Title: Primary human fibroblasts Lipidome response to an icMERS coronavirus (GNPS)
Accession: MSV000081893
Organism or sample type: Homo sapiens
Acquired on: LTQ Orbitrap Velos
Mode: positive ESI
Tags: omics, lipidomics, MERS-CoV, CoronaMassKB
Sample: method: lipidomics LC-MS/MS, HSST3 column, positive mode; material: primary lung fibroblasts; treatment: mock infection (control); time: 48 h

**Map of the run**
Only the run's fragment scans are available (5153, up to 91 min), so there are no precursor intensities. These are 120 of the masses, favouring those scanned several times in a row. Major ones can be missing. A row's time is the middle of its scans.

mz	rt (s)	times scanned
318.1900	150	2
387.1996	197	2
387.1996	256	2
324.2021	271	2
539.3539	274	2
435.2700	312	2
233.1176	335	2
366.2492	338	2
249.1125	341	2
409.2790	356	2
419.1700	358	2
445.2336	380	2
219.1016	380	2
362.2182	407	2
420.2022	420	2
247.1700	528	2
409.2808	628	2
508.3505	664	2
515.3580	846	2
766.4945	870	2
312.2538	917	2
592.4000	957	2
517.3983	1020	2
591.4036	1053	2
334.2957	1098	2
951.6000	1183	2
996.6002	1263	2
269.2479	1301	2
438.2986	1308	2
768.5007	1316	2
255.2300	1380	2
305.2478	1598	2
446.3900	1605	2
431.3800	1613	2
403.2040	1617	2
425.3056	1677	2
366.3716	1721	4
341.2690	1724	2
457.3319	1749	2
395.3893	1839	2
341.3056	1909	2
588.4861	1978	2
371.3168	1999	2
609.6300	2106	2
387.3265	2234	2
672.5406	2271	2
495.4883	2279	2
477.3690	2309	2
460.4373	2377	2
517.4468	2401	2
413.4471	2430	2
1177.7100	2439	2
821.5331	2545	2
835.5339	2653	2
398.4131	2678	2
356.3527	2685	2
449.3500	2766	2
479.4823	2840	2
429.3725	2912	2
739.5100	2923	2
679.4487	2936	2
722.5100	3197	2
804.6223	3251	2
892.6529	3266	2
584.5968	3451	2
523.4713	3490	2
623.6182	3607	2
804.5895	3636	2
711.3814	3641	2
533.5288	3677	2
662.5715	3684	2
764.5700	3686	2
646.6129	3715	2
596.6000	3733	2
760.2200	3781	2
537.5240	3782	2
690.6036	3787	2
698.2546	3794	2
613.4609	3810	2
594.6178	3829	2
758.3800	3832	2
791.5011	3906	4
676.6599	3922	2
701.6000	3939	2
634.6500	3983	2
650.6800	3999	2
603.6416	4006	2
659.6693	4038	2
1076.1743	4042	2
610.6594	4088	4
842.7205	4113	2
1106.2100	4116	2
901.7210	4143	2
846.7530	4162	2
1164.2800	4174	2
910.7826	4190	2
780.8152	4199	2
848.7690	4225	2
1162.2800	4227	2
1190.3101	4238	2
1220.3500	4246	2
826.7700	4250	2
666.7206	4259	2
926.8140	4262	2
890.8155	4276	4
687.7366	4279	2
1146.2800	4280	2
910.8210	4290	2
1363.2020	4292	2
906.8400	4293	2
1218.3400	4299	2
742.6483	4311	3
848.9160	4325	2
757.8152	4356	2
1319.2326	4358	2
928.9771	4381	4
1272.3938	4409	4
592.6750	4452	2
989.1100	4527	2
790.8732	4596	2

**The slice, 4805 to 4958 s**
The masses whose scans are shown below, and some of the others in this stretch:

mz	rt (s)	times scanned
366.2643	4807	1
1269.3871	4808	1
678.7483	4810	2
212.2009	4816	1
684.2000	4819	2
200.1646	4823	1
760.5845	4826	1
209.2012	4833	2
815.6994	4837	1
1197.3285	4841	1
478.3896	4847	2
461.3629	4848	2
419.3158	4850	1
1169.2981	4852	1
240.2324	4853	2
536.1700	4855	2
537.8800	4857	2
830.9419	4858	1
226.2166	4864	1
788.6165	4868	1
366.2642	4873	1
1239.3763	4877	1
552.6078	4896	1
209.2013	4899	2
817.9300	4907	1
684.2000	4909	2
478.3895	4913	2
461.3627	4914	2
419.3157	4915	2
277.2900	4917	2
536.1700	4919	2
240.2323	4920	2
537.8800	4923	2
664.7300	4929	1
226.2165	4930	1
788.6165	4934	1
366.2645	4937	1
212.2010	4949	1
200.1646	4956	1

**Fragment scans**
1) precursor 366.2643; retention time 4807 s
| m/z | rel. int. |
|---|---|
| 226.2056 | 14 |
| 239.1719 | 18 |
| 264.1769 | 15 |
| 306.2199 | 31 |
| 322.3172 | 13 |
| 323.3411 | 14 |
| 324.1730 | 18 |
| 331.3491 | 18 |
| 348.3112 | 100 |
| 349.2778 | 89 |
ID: Best ion formula, uncertain: C21H36NO4+. This scan alone may not settle the call. Much of the strong signal is not assigned to this ion.

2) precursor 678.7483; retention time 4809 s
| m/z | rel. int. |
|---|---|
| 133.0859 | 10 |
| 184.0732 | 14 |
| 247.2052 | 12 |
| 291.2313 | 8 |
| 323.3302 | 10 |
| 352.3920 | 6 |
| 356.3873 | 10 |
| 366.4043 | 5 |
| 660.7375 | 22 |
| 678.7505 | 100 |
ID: Precursor loses H2O to 660.7375. Formula: undetermined. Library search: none.

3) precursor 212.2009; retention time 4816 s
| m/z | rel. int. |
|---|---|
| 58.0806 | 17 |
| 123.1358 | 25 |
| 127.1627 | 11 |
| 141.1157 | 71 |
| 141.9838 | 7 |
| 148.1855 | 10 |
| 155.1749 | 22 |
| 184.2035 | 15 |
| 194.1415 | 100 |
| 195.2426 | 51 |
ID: Best ion formula, uncertain: C13H26NO+. This scan alone may not settle the call. Much of the strong signal is not assigned to this ion.

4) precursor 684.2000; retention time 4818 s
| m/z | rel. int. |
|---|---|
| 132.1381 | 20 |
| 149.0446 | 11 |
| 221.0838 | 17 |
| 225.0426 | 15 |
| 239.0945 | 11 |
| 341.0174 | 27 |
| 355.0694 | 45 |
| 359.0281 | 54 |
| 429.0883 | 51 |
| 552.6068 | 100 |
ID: Reads as siloxane background ion.

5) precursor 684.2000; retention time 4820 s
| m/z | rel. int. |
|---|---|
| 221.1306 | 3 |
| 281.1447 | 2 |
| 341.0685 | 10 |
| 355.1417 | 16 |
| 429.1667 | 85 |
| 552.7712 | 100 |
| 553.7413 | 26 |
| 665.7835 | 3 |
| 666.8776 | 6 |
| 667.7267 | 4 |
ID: Reads as siloxane background ion. This scan alone may not settle the call.

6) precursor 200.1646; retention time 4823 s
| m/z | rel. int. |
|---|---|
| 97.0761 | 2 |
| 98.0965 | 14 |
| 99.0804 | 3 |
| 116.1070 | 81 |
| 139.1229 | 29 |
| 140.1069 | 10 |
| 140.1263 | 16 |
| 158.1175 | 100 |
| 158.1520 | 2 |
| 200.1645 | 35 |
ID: Likely formula C11H21NO2 ([M+H]+, ion C11H22NO2+).
Assigned peaks: 98.0965: C6H12N+ loss of C5H10O2; 116.1070: C6H14NO+ loss of C5H8O; 140.1069: C8H14NO+ loss of C3H8O; 158.1175: C8H16NO2+ loss of C3H6; 200.1645: C11H22NO2+ precursor

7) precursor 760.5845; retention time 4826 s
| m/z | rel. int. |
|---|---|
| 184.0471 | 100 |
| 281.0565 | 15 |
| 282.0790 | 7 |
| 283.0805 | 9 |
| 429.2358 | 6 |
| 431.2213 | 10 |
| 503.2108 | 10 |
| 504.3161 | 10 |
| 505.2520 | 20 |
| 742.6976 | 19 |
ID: Best ion formula, uncertain: C42H83NO8P+. This scan alone may not settle the call. Much of the strong signal is not assigned to this ion.

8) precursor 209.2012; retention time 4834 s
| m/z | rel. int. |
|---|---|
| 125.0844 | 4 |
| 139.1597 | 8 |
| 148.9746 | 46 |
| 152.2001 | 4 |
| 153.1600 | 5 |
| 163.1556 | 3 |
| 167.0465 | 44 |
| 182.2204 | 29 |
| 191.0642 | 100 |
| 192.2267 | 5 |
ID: Ion formula C13H25N2+; adduct and structure open. This scan alone may not settle the call. Much of the strong signal is not assigned to this ion.

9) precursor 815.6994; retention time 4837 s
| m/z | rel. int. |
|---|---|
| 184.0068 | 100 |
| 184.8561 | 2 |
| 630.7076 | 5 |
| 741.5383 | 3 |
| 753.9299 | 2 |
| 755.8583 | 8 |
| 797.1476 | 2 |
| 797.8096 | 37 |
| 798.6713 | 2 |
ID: Best ion formula, uncertain: C47H96N2O6P+. This scan alone may not settle the call.

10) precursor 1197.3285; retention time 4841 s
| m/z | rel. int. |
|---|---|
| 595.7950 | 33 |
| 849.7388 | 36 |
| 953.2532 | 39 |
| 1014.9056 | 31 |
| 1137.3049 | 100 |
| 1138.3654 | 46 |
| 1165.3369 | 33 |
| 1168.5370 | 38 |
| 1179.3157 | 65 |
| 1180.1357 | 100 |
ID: Precursor loses H2O to 1179.3157, C2H4O2 to 1137.3049. Formula: undetermined. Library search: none.

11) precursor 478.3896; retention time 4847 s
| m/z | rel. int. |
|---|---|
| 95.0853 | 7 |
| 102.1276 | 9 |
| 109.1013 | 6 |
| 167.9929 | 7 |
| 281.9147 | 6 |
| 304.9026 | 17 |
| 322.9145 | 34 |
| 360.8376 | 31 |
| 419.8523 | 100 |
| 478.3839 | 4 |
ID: By mass alone: 109.1013 C8H13+, 102.1276 C6H16N+, 95.0853 C7H11+. Formula: undetermined. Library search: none.

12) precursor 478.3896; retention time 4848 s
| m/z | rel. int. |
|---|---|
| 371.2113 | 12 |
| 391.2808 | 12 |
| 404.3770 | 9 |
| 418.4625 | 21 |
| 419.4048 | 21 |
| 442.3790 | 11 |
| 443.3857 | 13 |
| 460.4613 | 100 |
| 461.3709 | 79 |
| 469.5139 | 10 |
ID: Best ion formula, uncertain: C29H52NO4+. Much of the strong signal is not assigned to this ion.

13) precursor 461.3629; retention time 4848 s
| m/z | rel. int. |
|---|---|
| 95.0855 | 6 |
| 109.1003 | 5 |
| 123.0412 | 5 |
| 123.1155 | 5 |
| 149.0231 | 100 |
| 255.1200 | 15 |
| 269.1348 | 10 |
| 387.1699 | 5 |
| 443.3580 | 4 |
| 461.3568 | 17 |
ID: Likely formula C29H48O4 ([M+H]+, ion C29H49O4+). This scan alone may not settle the call.
Chance of each structure for C29H48O4 [M+H]+: 1-O-decyl 2-O-undecyl benzene-1,2-dicarboxylate, CCCCCCCCCCCOC(=O)c1ccccc1C(=O)OCCCCCCCCCC 15%; 2-henicosoxycarbonylbenzoic acid, CCCCCCCCCCCCCCCCCCCCCOC(=O)c1ccccc1C(=O)O 11%; none of these 74%
Assigned peaks: 95.0855: C7H11+; 109.1003: C8H13+; 149.0231: C8H5O3+; 461.3568: C29H49O4+ precursor

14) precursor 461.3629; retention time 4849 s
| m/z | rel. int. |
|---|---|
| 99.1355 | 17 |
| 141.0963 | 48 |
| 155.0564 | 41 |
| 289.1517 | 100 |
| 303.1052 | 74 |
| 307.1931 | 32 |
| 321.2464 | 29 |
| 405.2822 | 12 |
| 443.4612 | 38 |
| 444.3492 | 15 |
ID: Best ion formula, uncertain: C29H49O4+. This scan alone may not settle the call. Much of the strong signal is not assigned to this ion.

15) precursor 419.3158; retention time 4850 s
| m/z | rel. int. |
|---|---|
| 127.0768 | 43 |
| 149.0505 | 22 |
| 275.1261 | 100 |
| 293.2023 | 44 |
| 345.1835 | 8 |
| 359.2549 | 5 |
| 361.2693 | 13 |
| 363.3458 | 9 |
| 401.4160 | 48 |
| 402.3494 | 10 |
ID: Best ion formula, uncertain: C26H43O4+. This scan alone may not settle the call. Much of the strong signal is not assigned to this ion.

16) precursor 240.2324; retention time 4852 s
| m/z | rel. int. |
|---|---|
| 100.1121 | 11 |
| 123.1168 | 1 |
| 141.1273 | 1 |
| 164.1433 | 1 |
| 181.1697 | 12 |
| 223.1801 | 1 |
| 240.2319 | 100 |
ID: Best ion formula, uncertain: C15H30NO+.

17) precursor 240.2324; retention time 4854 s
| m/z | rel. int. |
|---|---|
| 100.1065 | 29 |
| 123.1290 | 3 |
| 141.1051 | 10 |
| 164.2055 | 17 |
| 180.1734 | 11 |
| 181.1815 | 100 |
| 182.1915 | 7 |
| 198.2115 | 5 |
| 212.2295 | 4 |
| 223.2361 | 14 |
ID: Best ion formula, uncertain: C15H30NO+.
Chance of each structure for C15H29NO [M+H]+: 1-cyclohexyl-3,3-dimethyl-N-propoxybutan-1-imine, CCCON=C(CC(C)(C)C)C1CCCCC1 15%; none of these 85%
Assigned peaks: 180.1734: C12H22N+ loss of C3H8O; 182.1915: C12H24N+ loss of C3H6O

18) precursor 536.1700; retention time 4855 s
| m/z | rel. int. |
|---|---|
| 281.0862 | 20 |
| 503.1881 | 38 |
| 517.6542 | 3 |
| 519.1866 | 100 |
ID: Reads as siloxane background ion. This scan alone may not settle the call.

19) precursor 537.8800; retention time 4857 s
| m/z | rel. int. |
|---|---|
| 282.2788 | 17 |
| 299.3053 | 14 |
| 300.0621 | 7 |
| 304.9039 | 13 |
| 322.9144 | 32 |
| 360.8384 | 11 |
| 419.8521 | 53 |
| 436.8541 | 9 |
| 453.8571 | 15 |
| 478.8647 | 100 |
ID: Reads as inorganic or metal-containing ion.

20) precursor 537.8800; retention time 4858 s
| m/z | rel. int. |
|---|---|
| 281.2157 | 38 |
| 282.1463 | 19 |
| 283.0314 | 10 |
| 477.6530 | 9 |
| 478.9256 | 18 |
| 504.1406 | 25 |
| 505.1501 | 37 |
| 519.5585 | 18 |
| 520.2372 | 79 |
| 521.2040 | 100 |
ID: Reads as inorganic or metal-containing ion. This scan alone may not settle the call.

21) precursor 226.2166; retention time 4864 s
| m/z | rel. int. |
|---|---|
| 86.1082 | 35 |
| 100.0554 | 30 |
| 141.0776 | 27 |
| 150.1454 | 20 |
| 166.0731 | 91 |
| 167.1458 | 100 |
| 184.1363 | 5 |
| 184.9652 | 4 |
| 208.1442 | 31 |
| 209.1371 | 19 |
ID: Best ion formula, uncertain: C14H28NO+. Much of the strong signal is not assigned to this ion.

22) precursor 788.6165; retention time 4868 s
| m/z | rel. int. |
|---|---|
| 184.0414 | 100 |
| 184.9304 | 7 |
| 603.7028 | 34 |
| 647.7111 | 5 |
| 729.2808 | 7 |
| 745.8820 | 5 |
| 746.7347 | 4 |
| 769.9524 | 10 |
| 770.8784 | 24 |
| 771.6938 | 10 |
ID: Best ion formula, uncertain: C44H87NO8P+.

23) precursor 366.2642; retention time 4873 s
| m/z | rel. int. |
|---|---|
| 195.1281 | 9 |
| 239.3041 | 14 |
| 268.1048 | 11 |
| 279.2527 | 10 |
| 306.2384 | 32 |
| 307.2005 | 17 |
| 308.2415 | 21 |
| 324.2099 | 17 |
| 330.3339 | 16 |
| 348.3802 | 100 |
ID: Best ion formula, uncertain: C21H36NO4+. Much of the strong signal is not assigned to this ion.

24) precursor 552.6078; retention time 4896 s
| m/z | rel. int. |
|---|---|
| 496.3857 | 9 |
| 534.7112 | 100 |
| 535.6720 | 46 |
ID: Best ion formula, uncertain: C37H78NO+.

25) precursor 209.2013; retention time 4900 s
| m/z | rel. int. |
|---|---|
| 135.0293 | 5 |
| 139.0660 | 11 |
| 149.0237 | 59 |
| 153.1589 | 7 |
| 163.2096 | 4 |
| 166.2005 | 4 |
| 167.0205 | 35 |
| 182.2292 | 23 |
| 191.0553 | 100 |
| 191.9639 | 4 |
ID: Ion formula C13H25N2+; adduct and structure open. This scan alone may not settle the call. Much of the strong signal is not assigned to this ion.

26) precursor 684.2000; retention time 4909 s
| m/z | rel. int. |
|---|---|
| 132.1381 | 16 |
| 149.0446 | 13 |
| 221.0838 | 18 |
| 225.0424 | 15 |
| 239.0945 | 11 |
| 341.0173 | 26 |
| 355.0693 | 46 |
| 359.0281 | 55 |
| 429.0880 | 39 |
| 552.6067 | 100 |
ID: Reads as siloxane background ion.

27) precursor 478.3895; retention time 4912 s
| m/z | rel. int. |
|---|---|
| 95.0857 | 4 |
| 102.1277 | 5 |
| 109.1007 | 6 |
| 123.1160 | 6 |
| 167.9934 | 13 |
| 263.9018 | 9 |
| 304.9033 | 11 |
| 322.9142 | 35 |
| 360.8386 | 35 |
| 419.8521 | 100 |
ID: Best ion formula, uncertain: C29H52NO4+. This scan alone may not settle the call. Much of the strong signal is not assigned to this ion.

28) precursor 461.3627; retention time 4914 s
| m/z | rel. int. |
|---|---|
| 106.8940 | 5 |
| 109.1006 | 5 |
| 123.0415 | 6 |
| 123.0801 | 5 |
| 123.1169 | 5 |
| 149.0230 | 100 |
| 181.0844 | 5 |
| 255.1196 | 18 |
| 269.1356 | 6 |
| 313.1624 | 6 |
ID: Likely formula C29H48O4 ([M+H]+, ion C29H49O4+). This scan alone may not settle the call.
Chance of each structure for C29H48O4 [M+H]+: 1-O-decyl 2-O-undecyl benzene-1,2-dicarboxylate, CCCCCCCCCCCOC(=O)c1ccccc1C(=O)OCCCCCCCCCC 20%; CCCCCCCCCCCCCCOC(=O)c1ccccc1C(=O)OC(C(C)C)C(C)C 3%; 2-O-heptan-2-yl 1-O-tetradecyl benzene-1,2-dicarboxylate, CCCCCCCCCCCCCCOC(=O)c1ccccc1C(=O)OC(C)CCCCC 3%; none of these 74%
Assigned peaks: 109.1006: C8H13+; 123.0801: C8H11O+; 123.1169: C9H15+; 149.0230: C8H5O3+

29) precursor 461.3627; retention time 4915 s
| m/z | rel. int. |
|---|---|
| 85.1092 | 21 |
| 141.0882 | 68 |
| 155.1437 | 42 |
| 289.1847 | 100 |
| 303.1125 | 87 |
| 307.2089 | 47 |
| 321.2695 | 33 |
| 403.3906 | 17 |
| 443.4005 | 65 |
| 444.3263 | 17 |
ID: Ion formula C29H49O4+; adduct and structure open. This scan alone may not settle the call. Much of the strong signal is not assigned to this ion.

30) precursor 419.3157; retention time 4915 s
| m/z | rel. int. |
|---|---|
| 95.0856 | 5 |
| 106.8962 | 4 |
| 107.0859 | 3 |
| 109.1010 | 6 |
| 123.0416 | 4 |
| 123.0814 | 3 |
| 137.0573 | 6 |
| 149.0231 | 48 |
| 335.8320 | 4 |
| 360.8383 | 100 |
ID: Likely formula C26H42O4 ([M+H]+, ion C26H43O4+). Much of the strong signal is not assigned to this ion.

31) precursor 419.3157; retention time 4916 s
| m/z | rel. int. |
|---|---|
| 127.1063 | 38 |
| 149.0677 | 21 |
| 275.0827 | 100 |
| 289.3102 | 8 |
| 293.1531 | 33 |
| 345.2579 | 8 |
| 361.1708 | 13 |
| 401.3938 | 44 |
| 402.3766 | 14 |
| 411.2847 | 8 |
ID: Best ion formula, uncertain: C26H43O4+. This scan alone may not settle the call. Much of the strong signal is not assigned to this ion.

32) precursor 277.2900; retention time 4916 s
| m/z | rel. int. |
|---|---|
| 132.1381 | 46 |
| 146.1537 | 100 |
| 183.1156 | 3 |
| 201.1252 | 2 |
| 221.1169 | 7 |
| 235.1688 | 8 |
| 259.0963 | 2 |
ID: Formula: undetermined. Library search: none.

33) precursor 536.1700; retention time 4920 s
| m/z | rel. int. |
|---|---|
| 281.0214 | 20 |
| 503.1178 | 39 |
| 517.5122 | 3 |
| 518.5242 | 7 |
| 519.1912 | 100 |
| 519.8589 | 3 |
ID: Reads as siloxane background ion. This scan alone may not settle the call.

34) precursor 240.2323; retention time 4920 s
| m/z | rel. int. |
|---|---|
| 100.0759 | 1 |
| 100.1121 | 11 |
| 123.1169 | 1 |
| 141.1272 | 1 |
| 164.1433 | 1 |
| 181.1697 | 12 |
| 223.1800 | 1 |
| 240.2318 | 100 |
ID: Best ion formula, uncertain: C15H30NO+.
Assigned peaks: 100.0759: C5H10NO+ loss of C10H20; 100.1121: C6H14N+ loss of C9H16O; 123.1169: C9H15+ loss of C6H15NO; 141.1272: C9H17O+ loss of C6H13N; 240.2318: C15H30NO+ precursor

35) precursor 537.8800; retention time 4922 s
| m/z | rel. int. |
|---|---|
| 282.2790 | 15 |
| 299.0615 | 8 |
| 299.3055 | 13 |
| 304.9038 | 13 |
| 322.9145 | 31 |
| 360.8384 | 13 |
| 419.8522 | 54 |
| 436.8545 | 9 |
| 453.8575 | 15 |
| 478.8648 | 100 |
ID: Reads as inorganic or metal-containing ion.

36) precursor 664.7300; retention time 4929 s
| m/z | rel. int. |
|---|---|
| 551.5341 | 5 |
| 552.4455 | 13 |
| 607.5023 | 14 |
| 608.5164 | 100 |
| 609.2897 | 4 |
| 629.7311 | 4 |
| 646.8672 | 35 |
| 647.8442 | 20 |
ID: Reads as inorganic or metal-containing ion.

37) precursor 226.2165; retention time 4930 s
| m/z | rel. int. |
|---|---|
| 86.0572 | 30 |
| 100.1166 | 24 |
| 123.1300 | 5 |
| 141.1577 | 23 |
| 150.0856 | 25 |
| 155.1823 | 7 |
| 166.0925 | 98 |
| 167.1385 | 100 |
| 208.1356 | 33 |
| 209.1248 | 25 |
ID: Best ion formula, uncertain: C14H28NO+. Another ion of the same compound would help confirm this. Much of the strong signal is not assigned to this ion.

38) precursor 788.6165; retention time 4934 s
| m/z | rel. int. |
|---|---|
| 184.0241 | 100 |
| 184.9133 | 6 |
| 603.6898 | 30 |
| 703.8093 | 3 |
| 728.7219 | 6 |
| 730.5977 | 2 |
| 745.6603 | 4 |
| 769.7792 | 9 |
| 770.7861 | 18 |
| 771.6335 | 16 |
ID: Tentatively the lipid PC 36:1 (C44H86NO8P, [M+H]+).
Assigned peaks: 184.0241: C7H6NO5+

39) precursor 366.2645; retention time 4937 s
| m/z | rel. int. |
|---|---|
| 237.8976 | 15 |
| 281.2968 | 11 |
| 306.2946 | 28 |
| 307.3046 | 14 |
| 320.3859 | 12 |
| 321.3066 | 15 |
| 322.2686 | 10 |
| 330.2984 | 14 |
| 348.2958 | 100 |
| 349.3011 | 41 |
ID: Best ion formula, uncertain: C21H36NO4+. This scan alone may not settle the call. Much of the strong signal is not assigned to this ion.

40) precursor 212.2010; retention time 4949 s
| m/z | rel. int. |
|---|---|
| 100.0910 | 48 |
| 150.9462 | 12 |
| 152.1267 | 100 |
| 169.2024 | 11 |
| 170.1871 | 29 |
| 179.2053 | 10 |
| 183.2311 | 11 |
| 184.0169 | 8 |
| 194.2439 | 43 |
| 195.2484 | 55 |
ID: Best ion formula, uncertain: C13H26NO+. This scan alone may not settle the call. Much of the strong signal is not assigned to this ion.

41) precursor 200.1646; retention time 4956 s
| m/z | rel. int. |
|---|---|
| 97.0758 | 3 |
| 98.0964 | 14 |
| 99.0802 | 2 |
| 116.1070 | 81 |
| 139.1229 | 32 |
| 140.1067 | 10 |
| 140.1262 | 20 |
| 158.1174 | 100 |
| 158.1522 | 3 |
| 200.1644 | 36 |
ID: Likely formula C11H21NO2 ([M+H]+, ion C11H22NO2+).
Assigned peaks: 98.0964: C6H12N+ loss of C5H10O2; 116.1070: C6H14NO+ loss of C5H8O; 140.1067: C8H14NO+ loss of C3H8O; 158.1174: C8H16NO2+ loss of C3H6; 200.1644: C11H22NO2+ precursor

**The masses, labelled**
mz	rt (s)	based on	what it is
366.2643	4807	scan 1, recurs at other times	tentatively C21H36NO4+ (the spectrum may be mixed) (perhaps background, or a peak's tail)
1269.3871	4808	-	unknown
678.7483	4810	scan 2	unknown
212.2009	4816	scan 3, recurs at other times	tentatively C13H26NO+ (the spectrum may be mixed) (perhaps background, or a peak's tail)
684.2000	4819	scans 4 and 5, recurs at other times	probably a siloxane background ion (perhaps background, or a peak's tail)
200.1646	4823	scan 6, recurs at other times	probably C11H21NO2 [M+H]+ (perhaps background, or a peak's tail)
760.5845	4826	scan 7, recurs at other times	tentatively C42H83NO8P+ (the spectrum may be mixed) (perhaps background, or a peak's tail)
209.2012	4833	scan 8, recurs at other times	probably C13H25N2+ (the spectrum may be mixed) (perhaps background, or a peak's tail)
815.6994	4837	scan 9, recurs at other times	tentatively C47H96N2O6P+ (perhaps background, or a peak's tail)
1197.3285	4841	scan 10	unknown
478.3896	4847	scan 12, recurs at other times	tentatively C29H52NO4+ (the spectrum may be mixed) (perhaps background, or a peak's tail)
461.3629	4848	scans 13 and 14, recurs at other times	probably C29H48O4 [M+H]+ (perhaps background, or a peak's tail)
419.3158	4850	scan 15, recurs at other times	tentatively C26H43O4+ (the spectrum may be mixed) (perhaps background, or a peak's tail)
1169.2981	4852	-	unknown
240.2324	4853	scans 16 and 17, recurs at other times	tentatively C15H30NO+ (perhaps background, or a peak's tail)
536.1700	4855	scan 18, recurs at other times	probably a siloxane background ion (perhaps background, or a peak's tail)
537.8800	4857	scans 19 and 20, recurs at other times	probably an inorganic or metal-containing ion (perhaps background, or a peak's tail)
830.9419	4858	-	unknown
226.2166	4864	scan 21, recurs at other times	tentatively C14H28NO+ (the spectrum may be mixed) (perhaps background, or a peak's tail)
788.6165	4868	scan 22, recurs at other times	tentatively C44H87NO8P+ (perhaps background, or a peak's tail)
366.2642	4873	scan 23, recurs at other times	tentatively C21H36NO4+ (the spectrum may be mixed) (perhaps background, or a peak's tail)
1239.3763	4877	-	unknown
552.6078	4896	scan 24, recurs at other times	tentatively C37H78NO+ (perhaps background, or a peak's tail)
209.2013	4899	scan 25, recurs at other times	probably C13H25N2+ (the spectrum may be mixed) (perhaps background, or a peak's tail)
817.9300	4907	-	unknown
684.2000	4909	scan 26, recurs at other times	probably a siloxane background ion (perhaps background, or a peak's tail)
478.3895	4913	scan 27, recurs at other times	tentatively C29H52NO4+ (the spectrum may be mixed) (perhaps background, or a peak's tail)
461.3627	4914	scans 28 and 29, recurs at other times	probably C29H48O4 [M+H]+ (perhaps background, or a peak's tail)
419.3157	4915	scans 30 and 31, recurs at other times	probably C26H42O4 [M+H]+ (the spectrum may be mixed) (perhaps background, or a peak's tail)
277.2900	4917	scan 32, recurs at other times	unknown (perhaps background, or a peak's tail)
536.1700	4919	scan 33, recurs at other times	probably a siloxane background ion (perhaps background, or a peak's tail)
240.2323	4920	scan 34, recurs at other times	tentatively C15H30NO+ (perhaps background, or a peak's tail)
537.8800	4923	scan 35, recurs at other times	probably an inorganic or metal-containing ion (perhaps background, or a peak's tail)
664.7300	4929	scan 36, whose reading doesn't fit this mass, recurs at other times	unknown (perhaps background, or a peak's tail)
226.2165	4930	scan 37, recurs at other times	tentatively C14H28NO+ (the spectrum may be mixed) (perhaps background, or a peak's tail)
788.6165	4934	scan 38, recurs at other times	tentatively PC 36:1, C44H86NO8P [M+H]+ (perhaps background, or a peak's tail)
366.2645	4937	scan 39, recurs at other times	tentatively C21H36NO4+ (the spectrum may be mixed) (perhaps background, or a peak's tail)
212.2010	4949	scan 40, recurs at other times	tentatively C13H26NO+ (the spectrum may be mixed) (perhaps background, or a peak's tail)
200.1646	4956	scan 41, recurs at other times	probably C11H21NO2 [M+H]+ (perhaps background, or a peak's tail)